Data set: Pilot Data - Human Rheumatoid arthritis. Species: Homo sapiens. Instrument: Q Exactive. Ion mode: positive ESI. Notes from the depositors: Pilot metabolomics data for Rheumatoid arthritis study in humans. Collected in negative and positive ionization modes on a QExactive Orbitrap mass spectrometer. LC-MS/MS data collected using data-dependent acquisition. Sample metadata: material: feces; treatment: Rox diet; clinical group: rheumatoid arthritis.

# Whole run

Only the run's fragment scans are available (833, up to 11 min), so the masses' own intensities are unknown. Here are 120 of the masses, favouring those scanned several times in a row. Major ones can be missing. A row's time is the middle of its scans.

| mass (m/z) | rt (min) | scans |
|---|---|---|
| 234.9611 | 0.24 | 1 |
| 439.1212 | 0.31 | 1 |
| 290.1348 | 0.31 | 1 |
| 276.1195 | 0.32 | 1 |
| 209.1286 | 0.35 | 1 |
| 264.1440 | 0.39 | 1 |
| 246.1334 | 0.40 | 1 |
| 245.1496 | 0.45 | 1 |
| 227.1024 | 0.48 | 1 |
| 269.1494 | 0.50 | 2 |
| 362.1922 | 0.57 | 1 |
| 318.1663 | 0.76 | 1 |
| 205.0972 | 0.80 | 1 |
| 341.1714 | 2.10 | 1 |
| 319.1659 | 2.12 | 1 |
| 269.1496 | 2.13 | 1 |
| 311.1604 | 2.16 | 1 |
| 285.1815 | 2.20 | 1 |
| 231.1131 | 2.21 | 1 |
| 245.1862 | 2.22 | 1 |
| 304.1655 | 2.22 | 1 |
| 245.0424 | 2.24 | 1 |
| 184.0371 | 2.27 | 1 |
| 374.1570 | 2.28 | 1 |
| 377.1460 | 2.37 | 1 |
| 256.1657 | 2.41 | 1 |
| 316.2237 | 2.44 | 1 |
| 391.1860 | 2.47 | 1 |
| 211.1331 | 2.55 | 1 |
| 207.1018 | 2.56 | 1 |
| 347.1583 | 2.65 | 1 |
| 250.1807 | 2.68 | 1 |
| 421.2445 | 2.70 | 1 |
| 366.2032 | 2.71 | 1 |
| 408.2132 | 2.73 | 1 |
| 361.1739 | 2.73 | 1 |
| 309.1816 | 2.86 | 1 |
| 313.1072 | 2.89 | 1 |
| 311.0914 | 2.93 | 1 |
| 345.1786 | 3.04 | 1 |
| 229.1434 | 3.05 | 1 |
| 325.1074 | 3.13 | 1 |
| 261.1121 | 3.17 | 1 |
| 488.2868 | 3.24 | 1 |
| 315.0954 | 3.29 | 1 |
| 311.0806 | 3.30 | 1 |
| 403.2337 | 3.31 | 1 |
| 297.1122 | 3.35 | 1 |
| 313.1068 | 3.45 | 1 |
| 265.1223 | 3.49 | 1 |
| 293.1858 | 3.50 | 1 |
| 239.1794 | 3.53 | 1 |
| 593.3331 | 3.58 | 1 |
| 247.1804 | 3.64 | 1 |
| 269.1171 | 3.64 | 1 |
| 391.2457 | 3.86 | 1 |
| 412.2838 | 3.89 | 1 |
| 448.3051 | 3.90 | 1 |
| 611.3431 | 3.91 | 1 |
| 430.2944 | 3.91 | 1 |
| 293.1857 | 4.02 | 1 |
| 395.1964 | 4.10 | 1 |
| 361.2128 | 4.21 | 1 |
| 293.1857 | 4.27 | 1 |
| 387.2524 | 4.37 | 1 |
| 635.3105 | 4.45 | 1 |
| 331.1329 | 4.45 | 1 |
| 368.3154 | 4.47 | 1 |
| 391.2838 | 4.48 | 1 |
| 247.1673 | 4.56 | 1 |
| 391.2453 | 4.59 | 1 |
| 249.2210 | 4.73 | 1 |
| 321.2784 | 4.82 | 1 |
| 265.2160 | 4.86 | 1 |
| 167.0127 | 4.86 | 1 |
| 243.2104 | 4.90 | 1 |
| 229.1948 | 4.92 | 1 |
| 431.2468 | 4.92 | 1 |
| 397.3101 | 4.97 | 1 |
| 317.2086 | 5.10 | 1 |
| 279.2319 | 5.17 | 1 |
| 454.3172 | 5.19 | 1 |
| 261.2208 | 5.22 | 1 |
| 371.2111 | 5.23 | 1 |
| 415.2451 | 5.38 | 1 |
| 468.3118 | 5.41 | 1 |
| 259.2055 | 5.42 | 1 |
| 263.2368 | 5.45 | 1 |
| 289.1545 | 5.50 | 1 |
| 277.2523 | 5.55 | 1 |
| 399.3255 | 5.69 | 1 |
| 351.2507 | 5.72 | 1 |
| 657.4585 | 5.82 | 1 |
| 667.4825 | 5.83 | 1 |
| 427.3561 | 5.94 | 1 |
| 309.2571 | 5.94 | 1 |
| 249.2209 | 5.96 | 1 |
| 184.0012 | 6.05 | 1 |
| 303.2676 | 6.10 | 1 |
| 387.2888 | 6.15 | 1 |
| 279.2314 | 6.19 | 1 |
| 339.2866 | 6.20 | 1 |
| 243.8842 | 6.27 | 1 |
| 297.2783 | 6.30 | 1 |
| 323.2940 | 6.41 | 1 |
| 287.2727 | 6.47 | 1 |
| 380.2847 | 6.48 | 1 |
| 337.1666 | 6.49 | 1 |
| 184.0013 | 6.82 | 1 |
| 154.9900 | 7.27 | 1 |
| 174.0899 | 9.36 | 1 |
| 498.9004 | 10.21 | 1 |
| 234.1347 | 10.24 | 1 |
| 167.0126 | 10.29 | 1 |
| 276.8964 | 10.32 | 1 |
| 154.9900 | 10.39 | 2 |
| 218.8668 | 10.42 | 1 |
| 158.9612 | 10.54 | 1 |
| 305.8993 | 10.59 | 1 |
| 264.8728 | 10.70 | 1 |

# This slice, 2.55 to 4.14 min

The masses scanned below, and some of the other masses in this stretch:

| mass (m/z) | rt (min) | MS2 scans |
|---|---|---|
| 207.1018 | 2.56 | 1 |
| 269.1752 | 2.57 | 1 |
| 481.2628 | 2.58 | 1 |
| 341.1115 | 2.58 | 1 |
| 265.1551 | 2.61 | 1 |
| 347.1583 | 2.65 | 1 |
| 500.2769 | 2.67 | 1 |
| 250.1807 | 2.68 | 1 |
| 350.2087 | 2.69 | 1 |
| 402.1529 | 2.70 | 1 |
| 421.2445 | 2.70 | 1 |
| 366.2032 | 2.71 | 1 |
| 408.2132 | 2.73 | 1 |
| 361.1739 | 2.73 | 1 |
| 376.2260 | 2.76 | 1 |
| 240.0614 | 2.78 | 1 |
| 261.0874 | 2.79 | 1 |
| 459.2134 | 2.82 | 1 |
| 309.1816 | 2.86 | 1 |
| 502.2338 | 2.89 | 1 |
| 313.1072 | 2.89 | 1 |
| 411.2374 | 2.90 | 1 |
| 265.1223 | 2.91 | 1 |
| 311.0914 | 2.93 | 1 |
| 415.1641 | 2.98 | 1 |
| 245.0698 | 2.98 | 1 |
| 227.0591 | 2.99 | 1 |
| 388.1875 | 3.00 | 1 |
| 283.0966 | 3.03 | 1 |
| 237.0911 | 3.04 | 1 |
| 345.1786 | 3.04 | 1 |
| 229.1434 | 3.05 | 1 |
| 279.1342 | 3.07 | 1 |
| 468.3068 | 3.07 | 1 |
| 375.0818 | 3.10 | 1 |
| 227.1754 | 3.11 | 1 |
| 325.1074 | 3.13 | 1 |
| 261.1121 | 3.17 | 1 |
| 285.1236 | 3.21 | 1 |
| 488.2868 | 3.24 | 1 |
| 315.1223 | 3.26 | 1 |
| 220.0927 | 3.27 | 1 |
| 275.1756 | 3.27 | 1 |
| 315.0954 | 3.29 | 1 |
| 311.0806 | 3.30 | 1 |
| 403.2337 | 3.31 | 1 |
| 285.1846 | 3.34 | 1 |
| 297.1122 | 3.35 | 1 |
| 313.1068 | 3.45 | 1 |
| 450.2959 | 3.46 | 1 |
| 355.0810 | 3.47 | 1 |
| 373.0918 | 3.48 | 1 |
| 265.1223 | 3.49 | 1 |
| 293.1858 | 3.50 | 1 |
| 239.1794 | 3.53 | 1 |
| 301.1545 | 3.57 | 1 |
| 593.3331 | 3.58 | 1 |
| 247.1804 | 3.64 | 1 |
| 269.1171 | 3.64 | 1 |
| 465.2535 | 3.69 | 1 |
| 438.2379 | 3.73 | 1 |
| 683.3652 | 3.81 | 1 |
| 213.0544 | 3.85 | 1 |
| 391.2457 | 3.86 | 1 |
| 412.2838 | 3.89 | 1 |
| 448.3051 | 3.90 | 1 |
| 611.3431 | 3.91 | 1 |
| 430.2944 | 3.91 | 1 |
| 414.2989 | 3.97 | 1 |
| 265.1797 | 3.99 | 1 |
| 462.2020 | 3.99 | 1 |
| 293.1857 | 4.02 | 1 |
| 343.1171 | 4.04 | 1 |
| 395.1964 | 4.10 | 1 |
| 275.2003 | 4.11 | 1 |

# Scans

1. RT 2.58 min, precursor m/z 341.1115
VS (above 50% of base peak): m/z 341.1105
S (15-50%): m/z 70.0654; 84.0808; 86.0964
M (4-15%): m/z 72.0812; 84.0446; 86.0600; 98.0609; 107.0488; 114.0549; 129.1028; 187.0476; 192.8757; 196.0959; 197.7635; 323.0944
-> By mass alone: 129.1028 C6H13N2O+, 114.0549 C5H8NO2+, 86.0964 C5H12N+, 86.0600 C4H8NO+, 84.0808 C5H10N+, 84.0446 C4H6NO+, 72.0812 C4H10N+, 70.0654 C4H8N+. Possible markers: 86.0964 (leucine or isoleucine immonium), 84.0808 (lysine or pipecolate immonium), 84.0446 (glutamate or glutamine fragment). Candidate ion formulas, none certain: C18H17N2O5+, score 0.09. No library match.

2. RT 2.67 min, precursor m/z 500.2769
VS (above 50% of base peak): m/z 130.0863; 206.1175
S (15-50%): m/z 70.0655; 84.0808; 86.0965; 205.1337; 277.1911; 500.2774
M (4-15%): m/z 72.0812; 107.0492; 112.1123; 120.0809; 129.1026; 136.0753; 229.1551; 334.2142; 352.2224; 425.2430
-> Likely formula C27H37N3O6 ([M+H]+, ion C27H38N3O6+). Confidence 0.77.
Structure candidates for C27H37N3O6 [M+H]+, most likely first: O=C(CO)NCCCCN(CCCNC(=O)CCc1ccc(O)cc1)C(=O)CCc1ccc(O)cc1 (in silico), p=0.15; other, p=0.85
Assigned peaks: 70.0655: C4H8N+; 72.0812: C4H10N+; 84.0808: C5H10N+; 86.0965: C5H12N+; 107.0492: C7H7O+; 112.1123: C7H14N+; 120.0809: C8H10N+; 129.1026: C6H13N2O+; 130.0863: C6H12NO2+; 136.0753: C8H10NO+; 205.1337: C12H17N2O+; 206.1175: C12H16NO2+; 229.1551: C11H21N2O3+; 277.1911: C16H25N2O2+; 352.2224: C18H30N3O4+; 425.2430: C25H33N2O4+ loss of C2H5NO2; 500.2774: C27H38N3O6+ precursor

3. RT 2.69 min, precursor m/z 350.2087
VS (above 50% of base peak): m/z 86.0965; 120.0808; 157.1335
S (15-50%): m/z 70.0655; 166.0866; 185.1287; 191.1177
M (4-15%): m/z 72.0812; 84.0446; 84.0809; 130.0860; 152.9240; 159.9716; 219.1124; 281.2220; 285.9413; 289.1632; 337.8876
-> Likely formula C18H27N3O4 ([M+H]+, ion C18H28N3O4+). Confidence 0.95.
Structure candidates for C18H27N3O4 [M+H]+, most likely first: Ala-Phe-Leu, CC(C)CC(NC(=O)C(Cc1ccccc1)NC(=O)C(C)N)C(=O)O, p=0.16; Ala-Phe-Ile, CCC(C)C(NC(=O)C(Cc1ccccc1)NC(=O)C(C)N)C(=O)O, p=0.12; other, p=0.72
Assigned peaks: 70.0655: C4H8N+; 72.0812: C4H10N+; 84.0446: C4H6NO+; 84.0809: C5H10N+; 86.0965: C5H12N+; 120.0808: C8H10N+; 130.0860: C6H12NO2+; 157.1335: C8H17N2O+; 166.0866: C9H12NO2+; 185.1287: C9H17N2O2+; 191.1177: C11H15N2O+; 219.1124: C12H15N2O2+

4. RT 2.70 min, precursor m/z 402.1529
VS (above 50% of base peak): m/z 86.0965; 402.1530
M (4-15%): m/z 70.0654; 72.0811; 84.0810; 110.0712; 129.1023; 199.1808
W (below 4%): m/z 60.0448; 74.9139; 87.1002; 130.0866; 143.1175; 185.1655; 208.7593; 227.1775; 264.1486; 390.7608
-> By mass alone: 130.0866 C6H12NO2+, 129.1023 C6H13N2O+, 110.0712 C5H8N3+, 86.0965 C5H12N+, 84.0810 C5H10N+, 72.0811 C4H10N+, 70.0654 C4H8N+, 60.0448 C2H6NO+. Possible markers: 86.0965 (leucine or isoleucine immonium), 84.0810 (lysine or pipecolate immonium), 70.0654 (proline immonium). Candidate ion formulas, none certain: C15H25N5O6P+, score 0.12. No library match.

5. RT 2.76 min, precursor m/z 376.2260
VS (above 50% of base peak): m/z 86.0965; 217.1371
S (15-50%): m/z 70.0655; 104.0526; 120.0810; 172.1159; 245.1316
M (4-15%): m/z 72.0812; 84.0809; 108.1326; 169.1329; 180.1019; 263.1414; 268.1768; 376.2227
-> Candidate ion formulas, none certain: C17H34N3O4S+, score 0.75. Top candidate: [M+H]+ of C17H33N3O4S. Assuming C17H34N3O4S+: fragment formulas: 263.1414 C11H23N2O3S+, 245.1316 C11H21N2O2S+, 217.1371 C10H21N2OS+, 180.1019 C10H14NO2+, 172.1159 C9H18NS+, 169.1329 C9H17N2O+, 120.0810 C8H10N+, 104.0526 C4H10NS+, 86.0965 C5H12N+, 84.0809 C5H10N+, 72.0812 C4H10N+, 70.0655 C4H8N+. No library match. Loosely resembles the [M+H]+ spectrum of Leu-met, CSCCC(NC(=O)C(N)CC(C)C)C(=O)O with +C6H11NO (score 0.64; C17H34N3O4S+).

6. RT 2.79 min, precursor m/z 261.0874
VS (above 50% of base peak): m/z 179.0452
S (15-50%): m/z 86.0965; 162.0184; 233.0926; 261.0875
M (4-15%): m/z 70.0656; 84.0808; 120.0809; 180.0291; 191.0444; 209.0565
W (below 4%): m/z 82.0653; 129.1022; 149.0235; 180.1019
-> Mass differences fit CO to 233.0926. Candidate ion formulas, none certain: C13H13N2O4+, score 0.58. Top candidate: [M+H]+ of C13H12N2O4. Assuming C13H13N2O4+: peaks explained: 233.0926 C12H13N2O3+, 209.0565 C9H9N2O4+, 191.0444 C9H7N2O3+, 180.0291 C8H6NO4+, 179.0452 C8H7N2O3+, 120.0809 C8H10N+, 70.0656 C4H8N+. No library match.

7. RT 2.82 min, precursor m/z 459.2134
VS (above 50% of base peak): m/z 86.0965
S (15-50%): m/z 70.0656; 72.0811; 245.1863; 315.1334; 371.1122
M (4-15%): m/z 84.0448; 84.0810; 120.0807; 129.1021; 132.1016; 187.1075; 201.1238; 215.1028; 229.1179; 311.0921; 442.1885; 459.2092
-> Candidate ion formulas, none certain: C24H31N2O7+, score 0.63. Top candidate: [M+H]+ of C24H30N2O7. Assuming C24H31N2O7+: fragments: 371.1122 C20H19O7+, 315.1334 C17H19N2O4+, 311.0921 C18H15O5+, 245.1863 C12H25N2O3+, 229.1179 C10H17N2O4+, 215.1028 C9H15N2O4+, 201.1238 C9H17N2O3+, 187.1075 C8H15N2O3+, 132.1016 C6H14NO2+, 129.1021 C6H13N2O+, 120.0807 C8H10N+, 86.0965 C5H12N+, 84.0810 C5H10N+, 84.0448 C4H6NO+, 72.0811 C4H10N+, 70.0656 C4H8N+. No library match.

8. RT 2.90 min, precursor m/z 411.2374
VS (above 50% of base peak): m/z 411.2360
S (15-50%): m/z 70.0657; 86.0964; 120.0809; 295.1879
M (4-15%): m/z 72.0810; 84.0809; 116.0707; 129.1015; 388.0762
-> By mass alone: 120.0809 C8H10N+, 116.0707 C5H10NO2+, 86.0964 C5H12N+, 84.0809 C5H10N+, 72.0810 C4H10N+, 70.0657 C4H8N+. Possible markers: 120.0809 (phenylalanine immonium), 86.0964 (leucine or isoleucine immonium), 84.0809 (lysine or pipecolate immonium). Formula: undetermined. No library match.

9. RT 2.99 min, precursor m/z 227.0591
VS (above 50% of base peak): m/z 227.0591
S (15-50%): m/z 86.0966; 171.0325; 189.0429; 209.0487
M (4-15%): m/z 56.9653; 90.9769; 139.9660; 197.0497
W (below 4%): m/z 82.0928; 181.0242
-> Mass differences fit H2O to 209.0487, CH2O to 197.0497. Formula: undetermined. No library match.

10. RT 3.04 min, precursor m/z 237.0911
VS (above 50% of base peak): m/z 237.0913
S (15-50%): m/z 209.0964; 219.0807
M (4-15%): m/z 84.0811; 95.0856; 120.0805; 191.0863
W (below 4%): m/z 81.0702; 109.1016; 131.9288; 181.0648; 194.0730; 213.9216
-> Mass differences fit H2O to 219.0807, CO to 209.0964, CH2O2 to 191.0863. By mass alone: 120.0805 C8H10N+, 109.1016 C8H13+, 95.0856 C7H11+, 84.0811 C5H10N+, 81.0702 C6H9+. Possible markers: 120.0805 (phenylalanine immonium), 84.0811 (lysine or pipecolate immonium). Formula: undetermined. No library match.

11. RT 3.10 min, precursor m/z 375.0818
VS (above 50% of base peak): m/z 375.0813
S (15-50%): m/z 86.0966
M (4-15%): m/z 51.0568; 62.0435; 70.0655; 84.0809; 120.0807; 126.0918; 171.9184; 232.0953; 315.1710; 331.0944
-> By mass alone: 126.0918 C7H12NO+, 120.0807 C8H10N+, 86.0966 C5H12N+, 84.0809 C5H10N+, 70.0655 C4H8N+. Possible markers: 120.0807 (phenylalanine immonium), 86.0966 (leucine or isoleucine immonium), 84.0809 (lysine or pipecolate immonium). Formula: undetermined. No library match.

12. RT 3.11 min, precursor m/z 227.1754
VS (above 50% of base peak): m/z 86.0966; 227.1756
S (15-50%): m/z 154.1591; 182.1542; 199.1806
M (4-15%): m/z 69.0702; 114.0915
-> [M+H]+ of C12H22N2O2; a weak lead is Cyclo(L-leucyl-leucyl), CC(C)CC1NC(=O)C(CC(C)C)NC1=O or something close to it. Confidence 0.51. Class: Carboxylic acids and derivatives.
Assigned peaks: 69.0702: C5H9+; 86.0966: C5H12N+; 114.0915: C6H12NO+; 154.1591: C10H20N+ loss of C2H3NO2; 182.1542: C11H20NO+ loss of CH3NO; 199.1806: C11H23N2O+ loss of CO; 227.1756: C12H23N2O2+ precursor

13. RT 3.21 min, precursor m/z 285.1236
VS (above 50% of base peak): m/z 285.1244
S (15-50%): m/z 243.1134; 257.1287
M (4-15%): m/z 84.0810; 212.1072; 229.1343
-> Likely formula C16H16N2O3 ([M+H]+, ion C16H17N2O3+). Confidence 0.85.
Structure candidates for C16H16N2O3 [M+H]+, most likely first: Cc1cc(-n2nc(C)c3c(C)cc(=O)oc32)cc(O)c1C (in silico), p=0.06; CC(=O)NC1=CC(=Nc2ccc(O)c(C)c2)C(C)=CC1=O, p=0.04; other, p=0.90
Assigned peaks: 84.0810: C5H10N+; 212.1072: C14H14NO+ loss of C2H3NO2; 229.1343: C14H17N2O+ loss of C2O2; 243.1134: C14H15N2O2+ loss of C2H2O; 257.1287: C15H17N2O2+ loss of CO; 285.1244: C16H17N2O3+ precursor

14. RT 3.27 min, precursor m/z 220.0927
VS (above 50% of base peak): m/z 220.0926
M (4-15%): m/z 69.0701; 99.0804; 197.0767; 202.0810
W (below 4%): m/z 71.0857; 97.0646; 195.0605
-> By mass alone: 99.0804 C6H11O+, 71.0857 C5H11+, 69.0701 C5H9+. Formula: undetermined. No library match.

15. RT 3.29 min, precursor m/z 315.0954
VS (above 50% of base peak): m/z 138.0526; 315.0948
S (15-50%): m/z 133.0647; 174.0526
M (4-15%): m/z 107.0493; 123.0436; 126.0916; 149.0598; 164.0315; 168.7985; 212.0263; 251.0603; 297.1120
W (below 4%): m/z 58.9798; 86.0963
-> By mass alone: 126.0916 C7H12NO+, 107.0493 C7H7O+. Formula: undetermined. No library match.

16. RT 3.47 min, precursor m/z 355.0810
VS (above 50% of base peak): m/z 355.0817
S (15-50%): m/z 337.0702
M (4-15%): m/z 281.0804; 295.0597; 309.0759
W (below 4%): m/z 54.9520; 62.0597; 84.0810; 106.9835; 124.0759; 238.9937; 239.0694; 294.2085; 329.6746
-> Mass differences fit H2O to 337.0702, CH2O2 to 309.0759, C2H4O2 to 295.0597, C2H2O3 to 281.0804. By mass alone: 124.0759 C7H10NO+, 84.0810 C5H10N+, 62.0597 C2H8NO+. Candidate ion formulas, none certain: C11H19N2O9S+, score 0.15. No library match.

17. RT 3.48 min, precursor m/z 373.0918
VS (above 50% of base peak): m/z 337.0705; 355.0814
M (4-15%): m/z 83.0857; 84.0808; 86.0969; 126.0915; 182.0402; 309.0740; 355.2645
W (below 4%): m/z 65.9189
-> Likely formula C19H16O8 ([M+H]+, ion C19H17O8+). Confidence 0.90.
Assigned peaks: 337.0705: C19H13O6+ loss of 2 H2O; 355.0814: C19H15O7+ loss of H2O

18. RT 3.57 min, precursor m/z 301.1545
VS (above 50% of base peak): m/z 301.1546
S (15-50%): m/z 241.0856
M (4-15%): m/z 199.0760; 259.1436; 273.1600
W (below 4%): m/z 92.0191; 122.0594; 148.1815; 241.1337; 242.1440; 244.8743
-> Ion formula probably C17H21N2O3+. Confidence 0.79.
Assigned peaks: 122.0594: C7H8NO+; 199.0760: C13H11O2+; 241.0856: C15H13O3+ loss of C2H8N2; 241.1337: C15H17N2O+ loss of C2H4O2; 259.1436: C15H19N2O2+ loss of C2H2O; 273.1600: C16H21N2O2+ loss of CO; 301.1546: C17H21N2O3+ precursor

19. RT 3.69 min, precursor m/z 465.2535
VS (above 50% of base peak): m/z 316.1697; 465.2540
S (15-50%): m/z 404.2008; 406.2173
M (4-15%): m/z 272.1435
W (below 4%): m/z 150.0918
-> Candidate ion formulas, none certain: C31H33N2O2+, score 0.69. Top candidate: [M+H]+ of C31H32N2O2. Assuming C31H33N2O2+: fragment formulas: 406.2173 C29H28NO+, 404.2008 C29H26NO+, 316.1697 C22H22NO+, 272.1435 C20H18N+, 150.0918 C9H12NO+. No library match.

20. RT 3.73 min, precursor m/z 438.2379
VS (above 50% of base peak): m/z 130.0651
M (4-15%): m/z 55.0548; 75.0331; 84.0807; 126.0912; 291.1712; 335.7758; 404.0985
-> Likely formula C25H31N3O4 ([M+H]+, ion C25H32N3O4+). Confidence 0.72.
Assigned peaks: 55.0548: C4H7+; 84.0807: C5H10N+; 126.0912: C7H12NO+; 130.0651: C9H8N+; 291.1712: C16H23N2O3+

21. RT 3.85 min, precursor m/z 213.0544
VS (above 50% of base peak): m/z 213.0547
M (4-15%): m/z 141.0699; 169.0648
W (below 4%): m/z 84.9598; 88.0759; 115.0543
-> Likely urolithin B, O=c1oc2cc(O)ccc2c2ccccc12 (C13H8O3, [M+H]+). Confidence 0.81.
Structure candidates for C13H8O3 [M+H]+, most likely first: urolithin B, O=c1oc2cc(O)ccc2c2ccccc12, p=0.81; benzo[d][1,3]benzodioxepin-6-one, O=C1Oc2ccccc2-c2ccccc2O1, p=0.04; O=C1Oc2ccc(cc2)-c2cccc(c2)O1, p=0.03; other, p=0.12
Assigned peaks: 115.0543: C9H7+ loss of C4H2O3; 141.0699: C11H9+ loss of C2O3; 169.0648: C12H9O+ loss of CO2; 213.0547: C13H9O3+ precursor

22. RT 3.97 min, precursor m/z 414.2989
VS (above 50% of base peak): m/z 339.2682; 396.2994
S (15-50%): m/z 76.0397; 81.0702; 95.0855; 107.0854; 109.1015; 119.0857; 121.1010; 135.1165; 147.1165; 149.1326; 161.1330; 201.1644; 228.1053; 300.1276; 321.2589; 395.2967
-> Mass differences fit C2H5NO2 to 339.2682. By mass alone: 161.1330 C12H17+, 149.1326 C11H17+, 147.1165 C11H15+, 135.1165 C10H15+, 121.1010 C9H13+, 119.0857 C9H11+, 109.1015 C8H13+, 107.0854 C8H11+, 95.0855 C7H11+, 81.0702 C6H9+, 76.0397 C2H6NO2+. Formula: undetermined. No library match.

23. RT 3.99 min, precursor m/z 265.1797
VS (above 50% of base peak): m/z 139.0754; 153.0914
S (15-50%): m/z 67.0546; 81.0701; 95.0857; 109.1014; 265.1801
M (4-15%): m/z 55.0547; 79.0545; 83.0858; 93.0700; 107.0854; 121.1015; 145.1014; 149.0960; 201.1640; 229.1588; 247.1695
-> Ion formula C16H25O3+; adduct and structure open. Confidence 1.00.
Assigned peaks: 55.0547: C4H7+; 67.0546: C5H7+; 79.0545: C6H7+; 81.0701: C6H9+; 83.0858: C6H11+; 93.0700: C7H9+; 95.0857: C7H11+; 107.0854: C8H11+; 109.1014: C8H13+; 121.1015: C9H13+; 139.0754: C8H11O2+; 145.1014: C11H13+; 149.0960: C10H13O+; 153.0914: C9H13O2+; 201.1640: C15H21+ loss of CH2O2 + H2O; 229.1588: C16H21O+ loss of 2 H2O; 247.1695: C16H23O2+ loss of H2O; 265.1801: C16H25O3+ precursor

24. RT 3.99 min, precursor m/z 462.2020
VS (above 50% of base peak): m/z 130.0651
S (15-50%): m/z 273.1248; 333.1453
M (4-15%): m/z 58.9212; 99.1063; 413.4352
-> Ion formula C26H28N3O5+; adduct and structure open. Confidence 0.99.
Assigned peaks: 130.0651: C9H8N+; 273.1248: C15H17N2O3+; 333.1453: C17H21N2O5+

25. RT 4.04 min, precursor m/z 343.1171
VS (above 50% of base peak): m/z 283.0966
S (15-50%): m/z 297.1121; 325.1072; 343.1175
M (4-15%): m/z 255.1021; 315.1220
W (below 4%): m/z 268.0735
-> Ion formula C19H19O6+; adduct and structure open. Confidence 1.00.
Assigned peaks: 255.1021: C16H15O3+ loss of C3H4O3; 283.0966: C17H15O4+ loss of C2H4O2; 297.1121: C18H17O4+ loss of CH2O2; 315.1220: C18H19O5+ loss of CO; 325.1072: C19H17O5+ loss of H2O; 343.1175: C19H19O6+ precursor

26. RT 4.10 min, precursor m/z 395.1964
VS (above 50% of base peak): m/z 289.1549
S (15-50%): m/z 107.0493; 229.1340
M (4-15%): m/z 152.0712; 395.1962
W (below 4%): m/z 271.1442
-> Likely formula C23H26N2O4 ([M+H]+, ion C23H27N2O4+). Confidence 0.97.
Assigned peaks: 107.0493: C7H7O+; 152.0712: C8H10NO2+; 229.1340: C14H17N2O+; 289.1549: C16H21N2O3+; 395.1962: C23H27N2O4+ precursor

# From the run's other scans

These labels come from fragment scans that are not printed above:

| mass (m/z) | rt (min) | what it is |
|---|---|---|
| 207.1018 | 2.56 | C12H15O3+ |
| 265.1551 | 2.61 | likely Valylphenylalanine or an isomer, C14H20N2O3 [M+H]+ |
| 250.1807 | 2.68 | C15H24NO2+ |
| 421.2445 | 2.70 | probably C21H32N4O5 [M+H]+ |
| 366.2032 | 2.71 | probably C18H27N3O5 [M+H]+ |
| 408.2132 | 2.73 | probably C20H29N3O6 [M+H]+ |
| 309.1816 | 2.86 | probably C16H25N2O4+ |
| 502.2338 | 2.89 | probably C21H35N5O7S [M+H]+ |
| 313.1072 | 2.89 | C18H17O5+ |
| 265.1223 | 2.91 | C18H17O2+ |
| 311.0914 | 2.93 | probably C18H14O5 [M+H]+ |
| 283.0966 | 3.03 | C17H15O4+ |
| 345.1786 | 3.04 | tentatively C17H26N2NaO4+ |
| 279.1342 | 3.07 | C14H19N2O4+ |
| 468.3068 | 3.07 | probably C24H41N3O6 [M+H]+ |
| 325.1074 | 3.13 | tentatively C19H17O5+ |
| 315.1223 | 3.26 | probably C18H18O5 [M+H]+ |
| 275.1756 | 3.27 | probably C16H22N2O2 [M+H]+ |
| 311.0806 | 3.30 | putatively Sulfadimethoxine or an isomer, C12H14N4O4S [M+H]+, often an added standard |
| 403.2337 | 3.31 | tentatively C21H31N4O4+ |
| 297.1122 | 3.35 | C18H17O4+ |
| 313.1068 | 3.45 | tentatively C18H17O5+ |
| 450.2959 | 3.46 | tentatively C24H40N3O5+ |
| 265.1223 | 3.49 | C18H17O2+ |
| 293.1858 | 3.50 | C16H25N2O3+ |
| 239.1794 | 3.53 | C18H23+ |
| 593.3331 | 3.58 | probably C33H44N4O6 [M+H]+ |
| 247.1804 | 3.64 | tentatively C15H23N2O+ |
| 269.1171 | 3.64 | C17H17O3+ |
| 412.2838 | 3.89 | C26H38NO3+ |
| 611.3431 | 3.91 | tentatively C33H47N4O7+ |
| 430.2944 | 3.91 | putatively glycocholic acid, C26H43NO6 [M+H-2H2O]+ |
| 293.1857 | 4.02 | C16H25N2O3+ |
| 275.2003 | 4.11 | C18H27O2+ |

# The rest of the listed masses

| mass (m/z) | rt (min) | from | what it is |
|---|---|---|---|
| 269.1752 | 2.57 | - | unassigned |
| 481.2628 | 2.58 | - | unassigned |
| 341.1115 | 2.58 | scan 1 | unassigned |
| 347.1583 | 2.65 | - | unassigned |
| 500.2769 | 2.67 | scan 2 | probably C27H37N3O6 [M+H]+ |
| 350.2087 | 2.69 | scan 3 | probably C18H27N3O4 [M+H]+ |
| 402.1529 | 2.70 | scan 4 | unassigned |
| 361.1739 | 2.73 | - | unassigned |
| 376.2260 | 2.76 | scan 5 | unassigned |
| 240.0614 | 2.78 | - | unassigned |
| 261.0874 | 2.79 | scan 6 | unassigned |
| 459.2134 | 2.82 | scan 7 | unassigned |
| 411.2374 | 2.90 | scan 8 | unassigned |
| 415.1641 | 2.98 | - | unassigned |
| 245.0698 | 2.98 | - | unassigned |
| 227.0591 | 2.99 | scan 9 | unassigned |
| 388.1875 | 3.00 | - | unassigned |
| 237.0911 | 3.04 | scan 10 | unassigned |
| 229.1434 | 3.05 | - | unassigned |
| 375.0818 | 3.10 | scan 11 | unassigned |
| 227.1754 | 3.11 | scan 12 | tentatively Cyclo(L-leucyl-leucyl) or an isomer, C12H22N2O2 [M+H]+ |
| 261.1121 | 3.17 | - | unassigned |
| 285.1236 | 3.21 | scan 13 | probably C16H16N2O3 [M+H]+ |
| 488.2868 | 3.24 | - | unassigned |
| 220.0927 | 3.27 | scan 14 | unassigned |
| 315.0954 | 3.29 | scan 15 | unassigned |
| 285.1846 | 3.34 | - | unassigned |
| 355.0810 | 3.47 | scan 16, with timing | probably [M+H-H2O]+ of the molecule that gives 373.0918 (C19H16O8) |
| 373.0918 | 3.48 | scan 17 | probably C19H16O8 [M+H]+ |
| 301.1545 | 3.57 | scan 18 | tentatively C17H21N2O3+ |
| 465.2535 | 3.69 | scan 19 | unassigned |
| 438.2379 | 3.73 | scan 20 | probably C25H31N3O4 [M+H]+ |
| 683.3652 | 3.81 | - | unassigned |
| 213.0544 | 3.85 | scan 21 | likely urolithin B, C13H8O3 [M+H]+ |
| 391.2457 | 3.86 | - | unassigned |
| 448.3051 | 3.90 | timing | probably [M+H-H2O]+ of the molecule that gives 430.2944 (putatively glycocholic acid) |
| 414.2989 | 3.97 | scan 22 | unassigned |
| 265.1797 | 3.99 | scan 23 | C16H25O3+ |
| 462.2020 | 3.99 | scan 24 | C26H28N3O5+ |
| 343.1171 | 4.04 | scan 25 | C19H19O6+ |
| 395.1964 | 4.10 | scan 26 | probably C23H26N2O4 [M+H]+ |

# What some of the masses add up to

- At 3.48 min, 2 masses probably come from one molecule, C19H16O8: 373.0918 [M+H]+ and 355.0810 [M+H-H2O]+.
- At 3.91 min, 2 masses probably come from one molecule, putatively glycocholic acid (C26H43NO6): 430.2944 [M+H-2H2O]+ and 448.3051 [M+H-H2O]+.